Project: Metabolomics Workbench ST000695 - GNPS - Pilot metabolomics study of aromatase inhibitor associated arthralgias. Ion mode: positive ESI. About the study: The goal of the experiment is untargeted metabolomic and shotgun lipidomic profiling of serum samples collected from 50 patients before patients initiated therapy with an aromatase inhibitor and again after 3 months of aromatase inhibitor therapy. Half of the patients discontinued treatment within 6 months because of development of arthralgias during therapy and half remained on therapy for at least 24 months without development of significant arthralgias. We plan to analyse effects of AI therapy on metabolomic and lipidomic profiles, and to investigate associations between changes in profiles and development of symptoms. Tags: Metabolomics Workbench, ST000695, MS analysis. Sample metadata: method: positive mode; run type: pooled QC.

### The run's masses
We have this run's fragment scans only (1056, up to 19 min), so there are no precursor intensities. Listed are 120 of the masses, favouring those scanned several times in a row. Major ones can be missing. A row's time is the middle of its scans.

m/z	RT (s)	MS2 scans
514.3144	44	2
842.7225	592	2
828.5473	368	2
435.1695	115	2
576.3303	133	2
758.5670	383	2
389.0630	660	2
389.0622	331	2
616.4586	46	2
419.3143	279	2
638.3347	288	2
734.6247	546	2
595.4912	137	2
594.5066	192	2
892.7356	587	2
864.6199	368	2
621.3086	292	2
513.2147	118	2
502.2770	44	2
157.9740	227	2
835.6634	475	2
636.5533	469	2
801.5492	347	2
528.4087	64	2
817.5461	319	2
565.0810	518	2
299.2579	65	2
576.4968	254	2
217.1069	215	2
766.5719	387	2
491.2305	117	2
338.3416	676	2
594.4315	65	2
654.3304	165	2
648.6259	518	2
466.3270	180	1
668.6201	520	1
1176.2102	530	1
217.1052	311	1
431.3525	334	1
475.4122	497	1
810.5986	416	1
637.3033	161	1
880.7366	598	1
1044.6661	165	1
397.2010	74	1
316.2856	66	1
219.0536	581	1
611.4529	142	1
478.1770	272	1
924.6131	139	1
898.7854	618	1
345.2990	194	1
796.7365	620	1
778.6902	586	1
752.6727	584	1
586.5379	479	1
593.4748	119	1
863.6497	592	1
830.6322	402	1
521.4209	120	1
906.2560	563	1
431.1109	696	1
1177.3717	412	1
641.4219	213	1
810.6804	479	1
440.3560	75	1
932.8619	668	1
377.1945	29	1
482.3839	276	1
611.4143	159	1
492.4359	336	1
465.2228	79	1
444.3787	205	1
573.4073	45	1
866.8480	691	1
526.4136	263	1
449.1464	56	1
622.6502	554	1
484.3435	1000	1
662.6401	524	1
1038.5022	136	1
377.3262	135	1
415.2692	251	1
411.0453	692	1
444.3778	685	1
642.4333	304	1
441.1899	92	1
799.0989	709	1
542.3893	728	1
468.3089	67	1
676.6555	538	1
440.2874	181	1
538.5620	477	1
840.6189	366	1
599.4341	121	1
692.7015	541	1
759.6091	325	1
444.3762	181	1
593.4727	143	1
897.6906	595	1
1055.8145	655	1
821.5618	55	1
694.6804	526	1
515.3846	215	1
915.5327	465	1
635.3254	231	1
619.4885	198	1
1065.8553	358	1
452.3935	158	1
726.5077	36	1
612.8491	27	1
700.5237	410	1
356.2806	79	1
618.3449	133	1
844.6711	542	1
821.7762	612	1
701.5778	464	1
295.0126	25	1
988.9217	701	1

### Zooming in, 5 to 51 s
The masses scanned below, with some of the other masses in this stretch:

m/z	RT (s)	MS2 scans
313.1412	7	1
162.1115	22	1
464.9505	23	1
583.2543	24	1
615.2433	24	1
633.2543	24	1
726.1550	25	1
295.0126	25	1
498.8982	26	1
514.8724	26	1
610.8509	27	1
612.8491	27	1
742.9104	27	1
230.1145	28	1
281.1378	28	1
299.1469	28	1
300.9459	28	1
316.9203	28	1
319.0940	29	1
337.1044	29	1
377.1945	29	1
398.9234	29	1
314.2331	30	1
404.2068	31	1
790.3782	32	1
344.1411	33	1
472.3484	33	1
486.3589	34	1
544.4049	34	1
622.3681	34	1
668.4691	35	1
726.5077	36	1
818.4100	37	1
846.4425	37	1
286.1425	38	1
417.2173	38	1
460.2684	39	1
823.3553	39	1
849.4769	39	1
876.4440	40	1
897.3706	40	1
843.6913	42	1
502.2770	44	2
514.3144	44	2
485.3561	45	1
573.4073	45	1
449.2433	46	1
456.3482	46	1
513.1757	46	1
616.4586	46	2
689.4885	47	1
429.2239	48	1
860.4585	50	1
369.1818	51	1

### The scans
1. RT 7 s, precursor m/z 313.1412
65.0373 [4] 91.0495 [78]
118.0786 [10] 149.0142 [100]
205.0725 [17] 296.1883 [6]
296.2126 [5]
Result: Tentative composition C19H21O4+. Much of the strong signal is not assigned to this ion.

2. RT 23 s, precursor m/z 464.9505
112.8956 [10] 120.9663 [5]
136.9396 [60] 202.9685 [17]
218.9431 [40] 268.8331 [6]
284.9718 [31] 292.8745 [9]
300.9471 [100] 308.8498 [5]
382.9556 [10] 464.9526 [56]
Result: Reads as inorganic or metal-containing ion. (p = 0.80)

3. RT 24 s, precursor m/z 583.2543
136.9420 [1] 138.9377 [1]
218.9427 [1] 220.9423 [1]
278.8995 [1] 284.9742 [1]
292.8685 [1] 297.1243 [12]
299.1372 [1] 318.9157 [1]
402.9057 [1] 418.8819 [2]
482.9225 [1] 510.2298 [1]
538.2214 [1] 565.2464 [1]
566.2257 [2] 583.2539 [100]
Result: Ion formula C33H35N4O6+; adduct and structure open. (p = 0.94).
Candidates for C33H34N4O6 [M+H]+, with the chance of each: C=CC1=C(C)C(=O)NC1=Cc1[nH]c(Cc2[nH]c3c(c2CCC(=O)O)C(C)C2=C(C=C)C(=O)NC2=C3)c(CCC(=O)O)c1C, p=8%; COc1cn2c(c(Cc3c4n(cc(OC)c3=O)-c3c(ccnc3CC(C)C)C4O)c1=O)C(=O)c1ccnc(CC(C)C)c1-2 (in silico), p=4%; other, p=88%
Peaks: 297.1243: C17H17N2O3+; 510.2298: C32H32NO5+; 565.2464: C33H33N4O5+; 566.2257: C33H32N3O6+; 583.2539: C33H35N4O6+ precursor

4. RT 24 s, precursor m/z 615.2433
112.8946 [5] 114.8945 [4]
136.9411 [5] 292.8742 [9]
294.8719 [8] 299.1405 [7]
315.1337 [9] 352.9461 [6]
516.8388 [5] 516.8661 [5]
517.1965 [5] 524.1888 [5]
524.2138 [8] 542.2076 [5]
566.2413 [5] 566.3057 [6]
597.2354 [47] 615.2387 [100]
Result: Tentative composition C33H35N4O8+. (p = 0.80).
Candidates for C33H34N4O8 [M+H]+, with the chance of each: COc1cc(-c2ccc(N3CCCN(c4ccc(-c5cc(OC)c(C(=O)O)c(OC)c5)cn4)CC3)nc2)cc(OC)c1C(=O)O, p=28%; other, p=72%
Peaks: 315.1337: C17H19N2O4+; 517.1965: C29H29N2O7+; 597.2354: C33H33N4O7+; 615.2387: C33H35N4O8+ precursor

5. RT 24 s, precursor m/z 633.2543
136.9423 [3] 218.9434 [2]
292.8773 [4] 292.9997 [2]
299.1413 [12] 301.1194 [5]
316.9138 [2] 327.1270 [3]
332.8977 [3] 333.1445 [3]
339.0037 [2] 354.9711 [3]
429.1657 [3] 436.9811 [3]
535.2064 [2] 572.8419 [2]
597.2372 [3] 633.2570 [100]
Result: Ion C33H37N4O9+, likely [M+H]+ of C33H36N4O9; structure open. (p = 0.86). Likely class: Tetrapyrroles and derivatives. A better scan would help confirm this.
Peaks: 301.1194: C16H17N2O4+; 333.1445: C17H21N2O5+; 535.2064: C29H31N2O8+; 597.2372: C33H33N4O7+; 633.2570: C33H37N4O9+ precursor

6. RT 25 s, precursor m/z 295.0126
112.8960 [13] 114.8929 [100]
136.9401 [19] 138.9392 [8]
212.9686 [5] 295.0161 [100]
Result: Reads as inorganic or metal-containing ion. (p = 0.80)

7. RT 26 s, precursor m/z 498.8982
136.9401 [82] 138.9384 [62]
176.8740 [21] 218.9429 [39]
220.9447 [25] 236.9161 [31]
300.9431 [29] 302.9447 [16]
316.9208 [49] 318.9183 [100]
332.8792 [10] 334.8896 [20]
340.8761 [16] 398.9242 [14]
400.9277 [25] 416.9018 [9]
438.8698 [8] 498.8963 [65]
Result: Reads as salt cluster ion. (p = 0.80)

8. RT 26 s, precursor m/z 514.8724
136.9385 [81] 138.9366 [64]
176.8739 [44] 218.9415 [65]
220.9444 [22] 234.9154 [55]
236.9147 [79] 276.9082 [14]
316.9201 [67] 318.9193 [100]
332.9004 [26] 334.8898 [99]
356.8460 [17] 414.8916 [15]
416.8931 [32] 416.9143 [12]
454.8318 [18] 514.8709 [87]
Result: Reads as inorganic or metal-containing ion. (p = 0.80)

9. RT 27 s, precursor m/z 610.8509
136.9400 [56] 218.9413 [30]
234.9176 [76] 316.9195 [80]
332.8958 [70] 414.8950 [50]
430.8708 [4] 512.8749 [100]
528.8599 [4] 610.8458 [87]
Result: Reads as inorganic or metal-containing ion. (p = 0.80)

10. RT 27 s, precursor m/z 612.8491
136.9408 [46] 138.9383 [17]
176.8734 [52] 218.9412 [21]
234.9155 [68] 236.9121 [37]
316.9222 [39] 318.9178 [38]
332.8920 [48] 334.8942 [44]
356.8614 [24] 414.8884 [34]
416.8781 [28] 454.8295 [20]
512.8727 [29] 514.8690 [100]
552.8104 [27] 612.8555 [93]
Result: Reads as inorganic or metal-containing ion. (p = 0.80)

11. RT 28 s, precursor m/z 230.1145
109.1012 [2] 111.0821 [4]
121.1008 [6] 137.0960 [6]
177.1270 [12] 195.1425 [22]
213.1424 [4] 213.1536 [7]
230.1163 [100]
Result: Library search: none. No confident formula. Small ions: 121.1008 C9H13+, 109.1012 C8H13+.

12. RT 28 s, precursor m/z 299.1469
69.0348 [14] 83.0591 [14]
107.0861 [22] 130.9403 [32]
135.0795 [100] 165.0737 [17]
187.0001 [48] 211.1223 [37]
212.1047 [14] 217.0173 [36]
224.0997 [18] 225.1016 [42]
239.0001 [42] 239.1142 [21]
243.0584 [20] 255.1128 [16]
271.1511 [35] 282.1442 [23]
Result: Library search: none. No confident formula. Mass differences fit CO to 271.1511. Small ions: 107.0861 C8H11+, 69.0348 C4H5O+.

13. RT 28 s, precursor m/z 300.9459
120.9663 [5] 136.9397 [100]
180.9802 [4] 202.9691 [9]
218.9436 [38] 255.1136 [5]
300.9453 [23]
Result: Reads as inorganic or metal-containing ion. (p = 0.80)

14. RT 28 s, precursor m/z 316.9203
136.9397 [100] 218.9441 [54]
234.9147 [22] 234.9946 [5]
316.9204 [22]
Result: Reads as salt cluster ion (C4H9O8PNaK2+). (p = 0.97)

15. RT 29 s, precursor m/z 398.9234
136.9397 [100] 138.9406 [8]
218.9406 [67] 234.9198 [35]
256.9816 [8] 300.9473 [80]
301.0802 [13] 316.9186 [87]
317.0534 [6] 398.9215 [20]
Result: Reads as inorganic or metal-containing ion. (p = 0.80)

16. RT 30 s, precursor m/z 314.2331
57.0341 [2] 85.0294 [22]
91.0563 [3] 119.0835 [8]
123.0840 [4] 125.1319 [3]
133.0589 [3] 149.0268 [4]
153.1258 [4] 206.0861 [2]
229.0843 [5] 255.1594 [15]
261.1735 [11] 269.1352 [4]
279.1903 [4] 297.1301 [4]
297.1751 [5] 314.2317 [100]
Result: Tentative composition C17H32NO4+.

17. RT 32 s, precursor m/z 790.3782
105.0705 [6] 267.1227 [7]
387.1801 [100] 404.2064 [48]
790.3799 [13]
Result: Tentatively Cc1ccc(C2OC3COC(c4ccc(C)cc4)OC3C(C(O)CO)O2)cc1 (C22H26O6, [2M+NH4]+). This ion alone may not settle the call. (p = 0.50).
Peaks: 105.0705: C8H9+; 267.1227: C14H19O5+; 387.1801: C22H27O6+; 404.2064: C22H30NO6+; 790.3799: C44H56NO12+ precursor

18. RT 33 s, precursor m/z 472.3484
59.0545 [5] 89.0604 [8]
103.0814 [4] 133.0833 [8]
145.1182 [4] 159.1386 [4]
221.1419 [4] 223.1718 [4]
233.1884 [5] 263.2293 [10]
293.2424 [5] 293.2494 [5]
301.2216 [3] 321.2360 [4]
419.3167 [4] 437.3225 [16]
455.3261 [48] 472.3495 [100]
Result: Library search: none. No confident formula. Small ions: 159.1386 C9H19O2+, 89.0604 C4H9O2+.

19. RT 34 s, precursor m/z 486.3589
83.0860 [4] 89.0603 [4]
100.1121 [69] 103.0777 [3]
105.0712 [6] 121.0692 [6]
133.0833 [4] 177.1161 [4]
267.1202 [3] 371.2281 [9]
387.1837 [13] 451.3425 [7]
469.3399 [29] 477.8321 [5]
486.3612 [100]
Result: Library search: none. No confident formula. Small ions: 100.1121 C6H14N+, 89.0603 C4H9O2+, 83.0860 C6H11+.

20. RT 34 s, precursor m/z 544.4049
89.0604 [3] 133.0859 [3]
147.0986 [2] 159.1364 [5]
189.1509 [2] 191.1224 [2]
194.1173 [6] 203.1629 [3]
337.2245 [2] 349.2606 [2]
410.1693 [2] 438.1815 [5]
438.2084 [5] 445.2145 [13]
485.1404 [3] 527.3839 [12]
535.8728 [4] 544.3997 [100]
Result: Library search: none. No confident formula. Small ions: 89.0604 C4H9O2+.

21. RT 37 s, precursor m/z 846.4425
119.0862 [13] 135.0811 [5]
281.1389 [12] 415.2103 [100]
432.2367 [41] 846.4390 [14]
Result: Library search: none. No confident formula. Small ions: 135.0811 C9H11O+, 119.0862 C9H11+.

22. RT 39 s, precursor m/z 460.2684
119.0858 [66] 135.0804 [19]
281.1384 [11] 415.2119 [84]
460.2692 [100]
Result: Tentative composition C26H38NO6+. (p = 0.59).
Peaks: 119.0858: C9H11+; 135.0804: C9H11O+; 281.1384: C15H21O5+; 415.2119: C24H31O6+; 460.2692: C26H38NO6+ precursor

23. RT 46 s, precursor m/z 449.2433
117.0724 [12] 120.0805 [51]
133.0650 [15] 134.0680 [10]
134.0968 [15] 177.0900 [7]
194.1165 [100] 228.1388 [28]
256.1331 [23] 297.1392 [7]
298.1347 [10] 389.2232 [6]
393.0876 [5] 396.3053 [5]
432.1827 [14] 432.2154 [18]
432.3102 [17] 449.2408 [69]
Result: Tentative composition C27H33N2O4+. (p = 0.89).
Peaks: 120.0805: C8H10N+; 133.0650: C9H9O+; 134.0968: C9H12N+; 177.0900: C11H13O2+; 194.1165: C11H16NO2+; 228.1388: C15H18NO+; 256.1331: C16H18NO2+; 389.2232: C25H29N2O2+; 432.2154: C27H30NO4+; 449.2408: C27H33N2O4+ precursor

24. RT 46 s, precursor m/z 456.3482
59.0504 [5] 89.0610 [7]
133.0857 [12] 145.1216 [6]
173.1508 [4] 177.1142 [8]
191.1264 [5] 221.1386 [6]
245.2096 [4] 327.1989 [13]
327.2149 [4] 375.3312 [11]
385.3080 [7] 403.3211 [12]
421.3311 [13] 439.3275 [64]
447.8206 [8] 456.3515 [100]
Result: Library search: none. No confident formula. Small ions: 89.0610 C4H9O2+, 59.0504 C3H7O+.

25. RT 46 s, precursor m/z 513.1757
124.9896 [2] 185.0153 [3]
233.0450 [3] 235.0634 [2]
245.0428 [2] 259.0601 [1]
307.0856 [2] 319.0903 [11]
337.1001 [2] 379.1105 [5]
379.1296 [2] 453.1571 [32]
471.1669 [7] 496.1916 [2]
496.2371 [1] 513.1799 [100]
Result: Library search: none. No confident formula. Mass differences fit C2H2O to 471.1669, C2H4O2 to 453.1571.

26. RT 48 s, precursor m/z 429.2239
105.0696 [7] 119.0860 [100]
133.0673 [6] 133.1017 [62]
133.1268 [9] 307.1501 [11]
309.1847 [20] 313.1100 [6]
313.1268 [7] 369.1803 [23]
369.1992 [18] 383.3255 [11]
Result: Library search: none. No confident formula. Small ions: 133.1017 C10H13+, 119.0860 C9H11+, 105.0696 C8H9+.

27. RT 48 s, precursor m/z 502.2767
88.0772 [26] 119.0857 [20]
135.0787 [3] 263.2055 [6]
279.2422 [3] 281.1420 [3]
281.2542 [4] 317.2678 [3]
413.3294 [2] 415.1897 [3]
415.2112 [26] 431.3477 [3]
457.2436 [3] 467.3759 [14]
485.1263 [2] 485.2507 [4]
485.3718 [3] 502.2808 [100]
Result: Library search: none. No confident formula. Mass differences fit NH3 to 485.2507. Small ions: 119.0857 C9H11+.

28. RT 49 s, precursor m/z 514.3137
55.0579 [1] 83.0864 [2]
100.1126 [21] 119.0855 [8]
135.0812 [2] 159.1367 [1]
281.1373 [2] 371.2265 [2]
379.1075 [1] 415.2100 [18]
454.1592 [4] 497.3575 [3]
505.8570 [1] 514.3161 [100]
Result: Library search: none. Ranked ion formulas (unconfirmed): C30H44NO6+, score 0.42; C23H49NO9P+, score 0.22. Small ions: 135.0812 C9H11O+, 119.0855 C9H11+, 100.1126 C6H14N+, 83.0864 C6H11+.

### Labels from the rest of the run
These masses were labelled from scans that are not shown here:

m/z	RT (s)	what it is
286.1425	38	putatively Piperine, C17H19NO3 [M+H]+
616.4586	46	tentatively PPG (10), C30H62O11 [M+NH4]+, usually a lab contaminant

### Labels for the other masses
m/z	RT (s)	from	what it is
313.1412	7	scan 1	tentatively C19H21O4+ (the spectrum may be mixed)
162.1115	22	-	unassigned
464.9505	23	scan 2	probably an inorganic or metal-containing ion
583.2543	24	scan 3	C33H35N4O6+
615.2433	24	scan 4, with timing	probably [M+H-H2O]+ of the molecule that gives 633.2543 (C33H36N4O9)
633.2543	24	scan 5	probably C33H36N4O9 [M+H]+
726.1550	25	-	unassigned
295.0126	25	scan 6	probably an inorganic or metal-containing ion
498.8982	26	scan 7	probably a salt cluster ion
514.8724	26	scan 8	probably an inorganic or metal-containing ion
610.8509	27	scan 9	probably an inorganic or metal-containing ion
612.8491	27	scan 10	probably an inorganic or metal-containing ion
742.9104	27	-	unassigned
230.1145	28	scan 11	unassigned
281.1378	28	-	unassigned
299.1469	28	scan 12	unassigned
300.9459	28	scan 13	probably an inorganic or metal-containing ion
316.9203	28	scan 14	probably a salt cluster ion
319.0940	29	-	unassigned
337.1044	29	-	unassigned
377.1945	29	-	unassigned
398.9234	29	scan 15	probably an inorganic or metal-containing ion
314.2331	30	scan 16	tentatively C17H32NO4+
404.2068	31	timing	probably [M+NH4]+ of the molecule that gives 790.3782 (C22H26O6)
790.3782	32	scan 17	tentatively Cc1ccc(C2OC3COC(c4ccc(C)cc4)OC3C(C(O)CO)O2)cc1, C22H26O6 [2M+NH4]+
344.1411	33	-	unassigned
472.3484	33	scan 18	unassigned
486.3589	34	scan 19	unassigned
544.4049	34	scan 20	unassigned
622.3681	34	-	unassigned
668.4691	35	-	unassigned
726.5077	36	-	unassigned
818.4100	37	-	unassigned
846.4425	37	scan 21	unassigned
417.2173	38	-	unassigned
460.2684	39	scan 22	tentatively C26H38NO6+
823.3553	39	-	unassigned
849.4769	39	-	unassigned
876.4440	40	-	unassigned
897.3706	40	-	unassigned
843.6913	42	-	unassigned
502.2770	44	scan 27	unassigned
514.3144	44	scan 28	unassigned
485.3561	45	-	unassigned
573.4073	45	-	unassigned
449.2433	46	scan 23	tentatively C27H33N2O4+
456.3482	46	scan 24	unassigned
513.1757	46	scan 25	unassigned
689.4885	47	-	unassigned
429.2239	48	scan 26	unassigned
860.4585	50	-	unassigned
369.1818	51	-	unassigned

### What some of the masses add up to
- At 24 s, 2 masses probably come from one molecule, C33H36N4O9: 633.2543 [M+H]+ and 615.2433 [M+H-H2O]+.
- At 32 s, 2 masses probably come from one molecule, tentatively Cc1ccc(C2OC3COC(c4ccc(C)cc4)OC3C(C(O)CO)O2)cc1 (C22H26O6): 790.3782 [2M+NH4]+ and 404.2068 [M+NH4]+.